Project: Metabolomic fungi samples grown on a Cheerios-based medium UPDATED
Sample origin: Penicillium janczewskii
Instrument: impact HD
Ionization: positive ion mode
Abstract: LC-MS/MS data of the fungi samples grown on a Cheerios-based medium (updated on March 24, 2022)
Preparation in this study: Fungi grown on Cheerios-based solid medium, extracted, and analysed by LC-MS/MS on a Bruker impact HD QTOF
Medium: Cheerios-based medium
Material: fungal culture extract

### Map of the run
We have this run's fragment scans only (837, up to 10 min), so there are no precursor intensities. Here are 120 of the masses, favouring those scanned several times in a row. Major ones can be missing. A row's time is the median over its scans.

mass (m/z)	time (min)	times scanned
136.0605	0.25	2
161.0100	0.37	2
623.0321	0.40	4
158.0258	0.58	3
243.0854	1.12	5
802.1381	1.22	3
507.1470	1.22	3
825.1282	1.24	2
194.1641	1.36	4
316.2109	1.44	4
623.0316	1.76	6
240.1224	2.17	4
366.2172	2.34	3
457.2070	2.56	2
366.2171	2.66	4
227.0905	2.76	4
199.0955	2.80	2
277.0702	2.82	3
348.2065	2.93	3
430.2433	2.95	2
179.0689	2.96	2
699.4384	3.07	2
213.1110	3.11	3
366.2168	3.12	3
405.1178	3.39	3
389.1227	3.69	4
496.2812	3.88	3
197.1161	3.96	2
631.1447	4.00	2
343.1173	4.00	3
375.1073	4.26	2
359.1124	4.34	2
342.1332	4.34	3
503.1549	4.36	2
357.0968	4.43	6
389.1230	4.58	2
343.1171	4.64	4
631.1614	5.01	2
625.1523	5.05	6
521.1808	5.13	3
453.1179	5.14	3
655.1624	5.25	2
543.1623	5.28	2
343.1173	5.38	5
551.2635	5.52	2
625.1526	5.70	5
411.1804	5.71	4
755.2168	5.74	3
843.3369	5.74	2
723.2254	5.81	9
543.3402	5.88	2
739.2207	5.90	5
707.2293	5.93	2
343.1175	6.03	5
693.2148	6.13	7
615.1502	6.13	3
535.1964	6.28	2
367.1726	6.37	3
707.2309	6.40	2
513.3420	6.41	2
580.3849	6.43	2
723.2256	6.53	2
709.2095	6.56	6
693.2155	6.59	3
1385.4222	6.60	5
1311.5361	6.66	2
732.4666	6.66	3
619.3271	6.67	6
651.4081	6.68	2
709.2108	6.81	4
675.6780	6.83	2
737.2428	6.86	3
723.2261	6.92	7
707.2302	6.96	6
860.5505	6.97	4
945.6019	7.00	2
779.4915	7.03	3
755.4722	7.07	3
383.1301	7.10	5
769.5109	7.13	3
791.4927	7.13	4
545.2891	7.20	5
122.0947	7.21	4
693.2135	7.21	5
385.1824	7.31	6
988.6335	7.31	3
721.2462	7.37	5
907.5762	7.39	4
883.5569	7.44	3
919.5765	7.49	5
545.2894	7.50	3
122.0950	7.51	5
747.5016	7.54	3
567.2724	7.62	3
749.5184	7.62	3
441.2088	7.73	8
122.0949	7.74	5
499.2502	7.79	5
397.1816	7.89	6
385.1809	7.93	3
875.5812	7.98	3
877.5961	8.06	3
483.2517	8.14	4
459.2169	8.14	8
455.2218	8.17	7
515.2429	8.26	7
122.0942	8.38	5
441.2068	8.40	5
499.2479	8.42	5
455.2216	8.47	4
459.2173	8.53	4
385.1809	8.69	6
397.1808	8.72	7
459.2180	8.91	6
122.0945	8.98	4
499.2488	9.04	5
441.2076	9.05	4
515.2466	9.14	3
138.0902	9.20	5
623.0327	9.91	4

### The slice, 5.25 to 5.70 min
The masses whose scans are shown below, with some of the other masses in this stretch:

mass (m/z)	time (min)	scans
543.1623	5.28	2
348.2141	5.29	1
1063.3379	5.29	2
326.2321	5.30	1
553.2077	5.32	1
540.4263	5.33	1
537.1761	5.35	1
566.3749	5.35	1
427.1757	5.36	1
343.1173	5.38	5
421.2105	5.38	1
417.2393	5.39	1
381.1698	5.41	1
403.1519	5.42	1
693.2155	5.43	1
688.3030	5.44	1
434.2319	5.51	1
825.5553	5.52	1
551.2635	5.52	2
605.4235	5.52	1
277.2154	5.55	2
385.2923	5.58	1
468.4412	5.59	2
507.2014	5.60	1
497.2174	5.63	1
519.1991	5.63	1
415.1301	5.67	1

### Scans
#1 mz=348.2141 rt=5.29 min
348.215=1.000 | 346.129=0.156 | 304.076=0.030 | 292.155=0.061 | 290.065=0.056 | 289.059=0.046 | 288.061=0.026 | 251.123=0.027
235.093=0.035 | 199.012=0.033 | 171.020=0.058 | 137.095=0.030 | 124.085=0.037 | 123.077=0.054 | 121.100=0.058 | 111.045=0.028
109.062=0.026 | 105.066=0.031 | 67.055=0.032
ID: Tentative composition C18H31NNaO4+. This scan alone may not settle the call.

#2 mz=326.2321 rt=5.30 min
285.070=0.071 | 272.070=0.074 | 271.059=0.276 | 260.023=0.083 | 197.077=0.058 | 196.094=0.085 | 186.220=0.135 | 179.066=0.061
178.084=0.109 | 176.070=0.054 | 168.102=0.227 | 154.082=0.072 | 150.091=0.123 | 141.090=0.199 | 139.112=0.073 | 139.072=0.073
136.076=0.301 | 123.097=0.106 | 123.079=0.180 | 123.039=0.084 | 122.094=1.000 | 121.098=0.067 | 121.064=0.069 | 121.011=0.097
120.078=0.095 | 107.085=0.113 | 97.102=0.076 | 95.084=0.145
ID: Ion formula C18H32NO4+; adduct and structure open. This scan alone may not settle the call.

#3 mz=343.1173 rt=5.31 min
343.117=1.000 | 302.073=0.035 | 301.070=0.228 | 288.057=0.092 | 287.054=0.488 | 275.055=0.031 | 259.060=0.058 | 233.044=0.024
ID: Ion formula C19H19O6+; adduct and structure open.
Annotated peaks: m/z 233.044 C12H9O5+; m/z 259.060 C14H11O5+ (loss of C5H8O); m/z 275.055 C14H11O6+ (loss of C5H8); m/z 287.054 C15H11O6+ (loss of C4H8); m/z 301.070 C16H13O6+ (loss of C3H6); m/z 343.117 C19H19O6+ (precursor)

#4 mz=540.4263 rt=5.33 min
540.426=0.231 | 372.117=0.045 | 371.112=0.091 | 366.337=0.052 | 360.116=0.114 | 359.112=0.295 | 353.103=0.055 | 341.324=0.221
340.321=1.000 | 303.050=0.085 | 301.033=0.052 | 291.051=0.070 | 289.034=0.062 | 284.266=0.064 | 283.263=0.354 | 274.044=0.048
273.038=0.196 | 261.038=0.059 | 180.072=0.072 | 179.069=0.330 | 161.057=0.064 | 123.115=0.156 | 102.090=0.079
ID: Tentative composition C31H58NO6+.
Annotated peaks: m/z 102.090 C5H12NO+; m/z 179.069 C10H11O3+; m/z 283.263 C18H35O2+; m/z 340.321 C21H42NO2+; m/z 366.337 C23H44NO2+; m/z 540.426 C31H58NO6+ (precursor)

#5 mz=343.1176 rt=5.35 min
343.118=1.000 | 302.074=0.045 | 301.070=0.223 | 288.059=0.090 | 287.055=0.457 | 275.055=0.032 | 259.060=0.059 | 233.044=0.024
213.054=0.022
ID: Likely formula C19H18O6 ([M+H]+, ion C19H19O6+).
Annotated peaks: m/z 213.054 C13H9O3+; m/z 233.044 C12H9O5+; m/z 259.060 C14H11O5+ (loss of C5H8O); m/z 275.055 C14H11O6+ (loss of C5H8); m/z 287.055 C15H11O6+ (loss of C4H8); m/z 301.070 C16H13O6+ (loss of C3H6); m/z 343.118 C19H19O6+ (precursor)
Structure candidates for C19H18O6 [M+H]+, most likely first: C=CC(C)(C)c1c(O)c2c3c(c(O)cc(C)c3c1O)C(O)=C(O)C2=O 0.19; 1,4,6-Trihydroxy-5-methoxy-7-prenylxanthone, COc1c(O)c(CC=C(C)C)cc2c(=O)c3c(O)ccc(O)c3oc12 0.07; Umbilicaxanthone A, COc1cc(CC=C(C)C)c(O)c2c(=O)c3cc(O)cc(O)c3oc12 0.07; something else 0.67

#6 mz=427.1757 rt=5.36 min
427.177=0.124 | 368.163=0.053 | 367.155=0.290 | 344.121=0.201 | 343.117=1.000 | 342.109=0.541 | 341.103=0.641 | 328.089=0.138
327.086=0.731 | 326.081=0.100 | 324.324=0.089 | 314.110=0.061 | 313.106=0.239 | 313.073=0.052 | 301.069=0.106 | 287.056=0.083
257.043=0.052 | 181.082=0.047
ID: Likely formula C24H26O7 ([M+H]+, ion C24H27O7+).
Annotated peaks: m/z 257.043 C14H9O5+; m/z 287.056 C15H11O6+; m/z 301.069 C16H13O6+; m/z 313.106 C18H17O5+; m/z 327.086 C18H15O6+; m/z 341.103 C19H17O6+ (loss of C5H10O); m/z 342.109 C19H18O6+•; m/z 343.117 C19H19O6+ (loss of C5H8O); m/z 367.155 C22H23O5+ (loss of C2H4O2); m/z 427.177 C24H27O7+ (precursor)

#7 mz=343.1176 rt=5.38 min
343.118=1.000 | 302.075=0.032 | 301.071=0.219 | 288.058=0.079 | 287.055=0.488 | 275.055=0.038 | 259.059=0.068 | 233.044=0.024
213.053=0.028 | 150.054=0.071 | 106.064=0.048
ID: Likely formula C19H18O6 ([M+H]+, ion C19H19O6+).
Annotated peaks: m/z 213.053 C13H9O3+; m/z 233.044 C12H9O5+; m/z 259.059 C14H11O5+ (loss of C5H8O); m/z 275.055 C14H11O6+ (loss of C5H8); m/z 287.055 C15H11O6+ (loss of C4H8); m/z 301.071 C16H13O6+ (loss of C3H6); m/z 343.118 C19H19O6+ (precursor)
Structure candidates for C19H18O6 [M+H]+, most likely first: C=CC(C)(C)c1c(O)c2c3c(c(O)cc(C)c3c1O)C(O)=C(O)C2=O 0.19; 1,4,6-Trihydroxy-5-methoxy-7-prenylxanthone, COc1c(O)c(CC=C(C)C)cc2c(=O)c3c(O)ccc(O)c3oc12 0.07; Umbilicaxanthone A, COc1cc(CC=C(C)C)c(O)c2c(=O)c3cc(O)cc(O)c3oc12 0.07; something else 0.67

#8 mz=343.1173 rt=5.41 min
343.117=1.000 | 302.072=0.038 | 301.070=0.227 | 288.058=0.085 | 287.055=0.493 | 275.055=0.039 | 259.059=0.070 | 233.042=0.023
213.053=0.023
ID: Ion formula C19H19O6+; adduct and structure open.
Annotated peaks: m/z 213.053 C13H9O3+; m/z 233.042 C12H9O5+; m/z 259.059 C14H11O5+ (loss of C5H8O); m/z 275.055 C14H11O6+ (loss of C5H8); m/z 287.055 C15H11O6+ (loss of C4H8); m/z 301.070 C16H13O6+ (loss of C3H6); m/z 343.117 C19H19O6+ (precursor)

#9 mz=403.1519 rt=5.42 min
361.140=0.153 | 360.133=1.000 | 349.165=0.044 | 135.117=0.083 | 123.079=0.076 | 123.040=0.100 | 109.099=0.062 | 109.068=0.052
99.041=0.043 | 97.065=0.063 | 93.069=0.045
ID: Tentative composition C23H24NaO5+.
Annotated peaks: m/z 93.069 C7H9+; m/z 97.065 C6H9O+; m/z 99.041 C3H8NaO2+; m/z 123.079 C8H11O+; m/z 135.117 C10H15+; m/z 361.140 C21H22NaO4+ (loss of C2H2O)
Structure candidates for C23H24O5 [M+Na]+, most likely first: CCC1=C(c2ccc(OC(C)=O)cc2)C(C)(C)Oc2cc(OC(C)=O)ccc21 0.17; CC(=O)Oc1c(OC(C)=O)c2c(C)coc2c2ccc3c(c12)CCCC3(C)C 0.03; something else 0.80

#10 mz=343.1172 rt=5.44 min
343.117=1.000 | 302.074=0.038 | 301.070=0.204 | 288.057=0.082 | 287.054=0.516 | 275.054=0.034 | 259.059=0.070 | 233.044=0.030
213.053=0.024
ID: Likely formula C19H18O6 ([M+H]+, ion C19H19O6+).
Annotated peaks: m/z 213.053 C13H9O3+; m/z 233.044 C12H9O5+; m/z 259.059 C14H11O5+ (loss of C5H8O); m/z 275.054 C14H11O6+ (loss of C5H8); m/z 287.054 C15H11O6+ (loss of C4H8); m/z 301.070 C16H13O6+ (loss of C3H6); m/z 343.117 C19H19O6+ (precursor)
Structure candidates for C19H18O6 [M+H]+, most likely first: C=CC(C)(C)c1c(O)c2c3c(c(O)cc(C)c3c1O)C(O)=C(O)C2=O 0.19; 1,4,6-Trihydroxy-5-methoxy-7-prenylxanthone, COc1c(O)c(CC=C(C)C)cc2c(=O)c3c(O)ccc(O)c3oc12 0.07; Umbilicaxanthone A, COc1cc(CC=C(C)C)c(O)c2c(=O)c3cc(O)cc(O)c3oc12 0.07; something else 0.67

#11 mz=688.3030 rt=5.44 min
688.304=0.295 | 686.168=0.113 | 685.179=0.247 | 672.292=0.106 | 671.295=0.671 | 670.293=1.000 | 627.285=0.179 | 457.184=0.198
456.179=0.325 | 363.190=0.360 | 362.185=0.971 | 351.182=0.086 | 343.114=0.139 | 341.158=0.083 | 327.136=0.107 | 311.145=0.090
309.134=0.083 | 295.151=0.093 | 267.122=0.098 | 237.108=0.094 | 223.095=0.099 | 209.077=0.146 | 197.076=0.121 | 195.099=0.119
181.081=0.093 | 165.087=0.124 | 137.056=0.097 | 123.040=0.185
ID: Neutral losses: H2O to 670.293. Ranked ion formulas (unconfirmed): C41H42N3O7+, score 0.20. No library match.

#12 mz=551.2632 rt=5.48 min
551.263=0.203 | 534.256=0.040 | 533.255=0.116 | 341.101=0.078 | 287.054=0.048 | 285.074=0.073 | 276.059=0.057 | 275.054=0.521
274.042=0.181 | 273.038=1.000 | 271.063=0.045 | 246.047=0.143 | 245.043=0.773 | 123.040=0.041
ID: Tentative composition C32H39O8+.
Annotated peaks: m/z 245.043 C13H9O5+; m/z 273.038 C14H9O6+; m/z 275.054 C14H11O6+; m/z 285.074 C16H13O5+; m/z 287.054 C15H11O6+; m/z 341.101 C19H17O6+; m/z 533.255 C32H37O7+ (loss of H2O); m/z 551.263 C32H39O8+ (precursor)

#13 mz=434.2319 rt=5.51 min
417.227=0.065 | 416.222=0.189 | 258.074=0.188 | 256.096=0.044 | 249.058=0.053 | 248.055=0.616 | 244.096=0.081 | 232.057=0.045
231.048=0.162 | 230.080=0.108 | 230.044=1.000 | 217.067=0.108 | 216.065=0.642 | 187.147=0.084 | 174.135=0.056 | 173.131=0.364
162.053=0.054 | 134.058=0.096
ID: Likely formula C27H31NO4 ([M+H]+, ion C27H32NO4+).
Annotated peaks: m/z 187.147 C14H19+; m/z 216.065 C12H10NO3+; m/z 230.044 C12H8NO4+; m/z 230.080 C13H12NO3+; m/z 244.096 C14H14NO3+; m/z 256.096 C15H14NO3+; m/z 258.074 C14H12NO4+; m/z 416.222 C27H30NO3+ (loss of H2O)
Structure candidates for C27H31NO4 [M+H]+, most likely first: Ilicicolin H, CC=CC1C(C(=O)c2c(O)ncc(-c3ccc(O)cc3)c2O)C=C(C)C2CCC(C)CC21 0.50; CC1CCC2C(C=CC(C)C2(C)C=CC(=O)c2c(O)c(-c3ccc(O)cc3)c[nH]c2=O)C1 0.08; something else 0.42

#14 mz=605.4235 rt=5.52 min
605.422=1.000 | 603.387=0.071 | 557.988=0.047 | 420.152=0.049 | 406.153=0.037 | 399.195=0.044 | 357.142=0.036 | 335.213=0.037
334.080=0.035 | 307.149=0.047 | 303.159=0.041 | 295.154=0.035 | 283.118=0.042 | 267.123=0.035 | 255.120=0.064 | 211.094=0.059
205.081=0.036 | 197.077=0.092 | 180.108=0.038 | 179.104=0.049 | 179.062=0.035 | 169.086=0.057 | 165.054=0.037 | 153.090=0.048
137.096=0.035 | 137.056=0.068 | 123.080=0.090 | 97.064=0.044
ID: Tentatively Polidocanol, CCCCCCCCCCCCOCCOCCOCCOCCOCCOCCOCCOCCOCCO or a related isomer (C30H62O10, [M+Na]+). Another ion of the same compound would help confirm this.
Annotated peaks: m/z 97.064 C6H9O+; m/z 123.080 C8H11O+; m/z 137.096 C9H13O+; m/z 153.090 C9H13O2+; m/z 165.054 C9H9O3+; m/z 169.086 C9H13O3+; m/z 267.123 C14H19O5+; m/z 295.154 C16H23O5+; m/z 605.422 C30H62NaO10+ (precursor)

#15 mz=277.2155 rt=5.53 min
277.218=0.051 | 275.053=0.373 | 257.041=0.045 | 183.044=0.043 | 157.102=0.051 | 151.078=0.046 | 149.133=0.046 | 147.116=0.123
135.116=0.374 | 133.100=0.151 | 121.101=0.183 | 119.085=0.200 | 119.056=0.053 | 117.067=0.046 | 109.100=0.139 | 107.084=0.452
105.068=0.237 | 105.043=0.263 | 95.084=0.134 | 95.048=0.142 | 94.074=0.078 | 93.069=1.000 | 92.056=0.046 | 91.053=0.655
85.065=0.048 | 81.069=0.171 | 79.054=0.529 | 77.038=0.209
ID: Ion formula C18H29O2+; adduct and structure open.
Annotated peaks: m/z 77.038 C6H5+; m/z 79.054 C6H7+; m/z 81.069 C6H9+; m/z 85.065 C5H9O+; m/z 91.053 C7H7+; m/z 93.069 C7H9+; m/z 95.048 C6H7O+; m/z 95.084 C7H11+; m/z 107.084 C8H11+; m/z 119.085 C9H11+; m/z 121.101 C9H13+; m/z 133.100 C10H13+; m/z 135.116 C10H15+; m/z 147.116 C11H15+; m/z 149.133 C11H17+; m/z 277.218 C18H29O2+ (precursor)

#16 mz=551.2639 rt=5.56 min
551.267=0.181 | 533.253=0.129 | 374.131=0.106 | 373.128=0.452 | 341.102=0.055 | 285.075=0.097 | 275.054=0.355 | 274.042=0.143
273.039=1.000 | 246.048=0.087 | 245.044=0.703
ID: Tentative composition C32H39O8+.
Annotated peaks: m/z 245.044 C13H9O5+; m/z 273.039 C14H9O6+; m/z 275.054 C14H11O6+; m/z 285.075 C16H13O5+; m/z 341.102 C19H17O6+; m/z 373.128 C20H21O7+; m/z 533.253 C32H37O7+ (loss of H2O); m/z 551.267 C32H39O8+ (precursor)

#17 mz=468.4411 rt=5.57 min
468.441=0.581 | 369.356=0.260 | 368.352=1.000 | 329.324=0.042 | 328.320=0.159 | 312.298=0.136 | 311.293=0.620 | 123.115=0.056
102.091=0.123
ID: Tentatively CCCCCCCCCCCCCCCCCC(=O)OCCN1C(C)(C)CC(O)CC1(C)C or a related isomer (C29H57NO3, [M+H]+).
Annotated peaks: m/z 102.091 C5H12NO+; m/z 311.293 C20H39O2+; m/z 328.320 C20H42NO2+; m/z 368.352 C23H46NO2+; m/z 468.441 C29H58NO3+ (precursor)

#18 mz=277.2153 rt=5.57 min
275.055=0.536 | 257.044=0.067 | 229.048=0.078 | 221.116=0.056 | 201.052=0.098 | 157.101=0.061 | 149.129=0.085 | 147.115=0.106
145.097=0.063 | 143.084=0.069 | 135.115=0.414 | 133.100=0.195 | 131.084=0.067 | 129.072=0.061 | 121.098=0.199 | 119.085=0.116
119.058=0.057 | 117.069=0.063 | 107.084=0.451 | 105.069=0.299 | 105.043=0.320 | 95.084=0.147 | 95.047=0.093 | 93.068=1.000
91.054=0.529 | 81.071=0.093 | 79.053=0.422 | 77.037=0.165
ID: Small ions: 91.054 C7H7+. Possible markers: 91.054 (benzyl or tropylium). Formula: undetermined. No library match.

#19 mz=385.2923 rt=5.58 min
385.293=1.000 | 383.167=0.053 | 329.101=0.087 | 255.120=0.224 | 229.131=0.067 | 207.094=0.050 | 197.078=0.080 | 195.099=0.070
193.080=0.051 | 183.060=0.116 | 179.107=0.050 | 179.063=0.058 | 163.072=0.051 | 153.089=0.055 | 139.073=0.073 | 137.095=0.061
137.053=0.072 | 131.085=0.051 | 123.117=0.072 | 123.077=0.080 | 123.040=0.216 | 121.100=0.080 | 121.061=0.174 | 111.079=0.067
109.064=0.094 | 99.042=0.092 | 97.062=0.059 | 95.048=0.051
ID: Small ions: 131.085 C10H11+, 123.117 C9H15+, 121.100 C9H13+. Formula: undetermined. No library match.

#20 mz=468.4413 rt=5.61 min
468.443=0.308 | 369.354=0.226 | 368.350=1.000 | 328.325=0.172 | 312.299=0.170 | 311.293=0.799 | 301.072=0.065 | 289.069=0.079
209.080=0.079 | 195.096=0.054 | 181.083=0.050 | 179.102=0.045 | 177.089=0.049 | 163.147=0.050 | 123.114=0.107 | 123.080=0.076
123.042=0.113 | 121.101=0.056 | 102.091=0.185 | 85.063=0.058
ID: Ion formula C29H58NO3+; adduct and structure open. This scan alone may not settle the call.
Annotated peaks: m/z 102.091 C5H12NO+; m/z 121.101 C9H13+; m/z 123.080 C8H11O+; m/z 163.147 C12H19+; m/z 311.293 C20H39O2+; m/z 368.350 C23H46NO2+; m/z 468.443 C29H58NO3+ (precursor)

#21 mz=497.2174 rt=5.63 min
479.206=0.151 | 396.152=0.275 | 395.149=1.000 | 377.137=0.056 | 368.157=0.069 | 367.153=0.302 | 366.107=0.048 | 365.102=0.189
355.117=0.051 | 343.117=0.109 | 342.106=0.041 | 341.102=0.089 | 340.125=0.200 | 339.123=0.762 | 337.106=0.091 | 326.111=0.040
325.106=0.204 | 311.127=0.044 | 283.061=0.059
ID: Tentative composition C28H33O8+.
Annotated peaks: m/z 283.061 C16H11O5+; m/z 311.127 C19H19O4+; m/z 325.106 C19H17O5+; m/z 337.106 C20H17O5+; m/z 339.123 C20H19O5+; m/z 341.102 C19H17O6+; m/z 343.117 C19H19O6+; m/z 355.117 C20H19O6+; m/z 365.102 C21H17O6+; m/z 367.153 C22H23O5+; m/z 377.137 C23H21O5+; m/z 395.149 C23H23O6+; m/z 479.206 C28H31O7+ (loss of H2O)

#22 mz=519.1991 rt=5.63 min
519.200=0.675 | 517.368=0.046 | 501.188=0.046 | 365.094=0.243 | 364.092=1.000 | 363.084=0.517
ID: Tentative composition C28H32NaO8+.
Annotated peaks: m/z 501.188 C28H30NaO7+ (loss of H2O); m/z 519.200 C28H32NaO8+ (precursor)

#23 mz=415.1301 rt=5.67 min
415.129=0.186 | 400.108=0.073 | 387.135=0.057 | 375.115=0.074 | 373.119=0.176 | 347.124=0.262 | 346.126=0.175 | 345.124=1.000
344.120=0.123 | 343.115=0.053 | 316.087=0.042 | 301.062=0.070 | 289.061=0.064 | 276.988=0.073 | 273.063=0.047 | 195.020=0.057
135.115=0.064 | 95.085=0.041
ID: Likely formula C23H23ClO5 ([M+H]+, ion C23H24ClO5+).
Annotated peaks: m/z 95.085 C7H11+; m/z 135.115 C10H15+; m/z 195.020 C10H8ClO2+; m/z 276.988 C13H6ClO5+; m/z 289.061 C16H14ClO3+; m/z 301.062 C17H14ClO3+; m/z 345.124 C20H22ClO3+ (loss of C3H2O2); m/z 373.119 C21H22ClO4+ (loss of C2H2O); m/z 387.135 C22H24ClO4+ (loss of CO); m/z 415.129 C23H24ClO5+ (precursor)
Structure candidates for C23H23ClO5 [M+H]+, most likely first: Rubrorotiorin, CCC(C)C=C(C)C=CC1=CC2=C(Cl)C(=O)C3(C)OC(=O)C(C(C)=O)=C3C2=CO1 0.35; CCC(C)C=C(C)C=CC1=CC2=C(Cl)C3=C(C(C)=O)C(=O)OC3(C)C(=O)C2=CO1 0.16; something else 0.49

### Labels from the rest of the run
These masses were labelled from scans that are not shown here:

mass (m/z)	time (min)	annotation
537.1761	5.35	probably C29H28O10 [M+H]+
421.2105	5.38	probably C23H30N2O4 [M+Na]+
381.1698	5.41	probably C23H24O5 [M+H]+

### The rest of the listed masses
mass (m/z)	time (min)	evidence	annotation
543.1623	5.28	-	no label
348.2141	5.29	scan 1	tentatively C18H31NNaO4+
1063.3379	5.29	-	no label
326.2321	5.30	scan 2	probably C18H32NO4+
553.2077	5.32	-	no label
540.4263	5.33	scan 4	tentatively C31H58NO6+
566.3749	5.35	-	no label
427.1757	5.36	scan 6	probably C24H26O7 [M+H]+
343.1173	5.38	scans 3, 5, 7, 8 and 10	probably C19H18O6 [M+H]+
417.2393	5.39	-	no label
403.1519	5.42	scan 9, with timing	probably [M+Na]+ of the molecule that gives 381.1698 (C23H24O5)
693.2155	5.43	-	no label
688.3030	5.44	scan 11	no label
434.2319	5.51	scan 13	probably C27H31NO4 [M+H]+
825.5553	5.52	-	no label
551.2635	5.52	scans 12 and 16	tentatively C32H39O8+
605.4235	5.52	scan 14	tentatively Polidocanol or an isomer, C30H62O10 [M+Na]+, usually a lab contaminant
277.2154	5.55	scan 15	C18H29O2+
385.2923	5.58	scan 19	no label
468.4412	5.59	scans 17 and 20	tentatively CCCCCCCCCCCCCCCCCC(=O)OCCN1C(C)(C)CC(O)CC1(C)C or an isomer, C29H57NO3 [M+H]+, usually a lab contaminant
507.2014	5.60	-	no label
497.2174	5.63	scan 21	tentatively C28H33O8+
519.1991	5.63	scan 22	tentatively C28H32NaO8+
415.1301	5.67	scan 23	probably C23H23ClO5 [M+H]+

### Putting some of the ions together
- At 5.41 min, 2 masses probably come from one molecule, C23H24O5: 381.1698 [M+H]+ and 403.1519 [M+Na]+.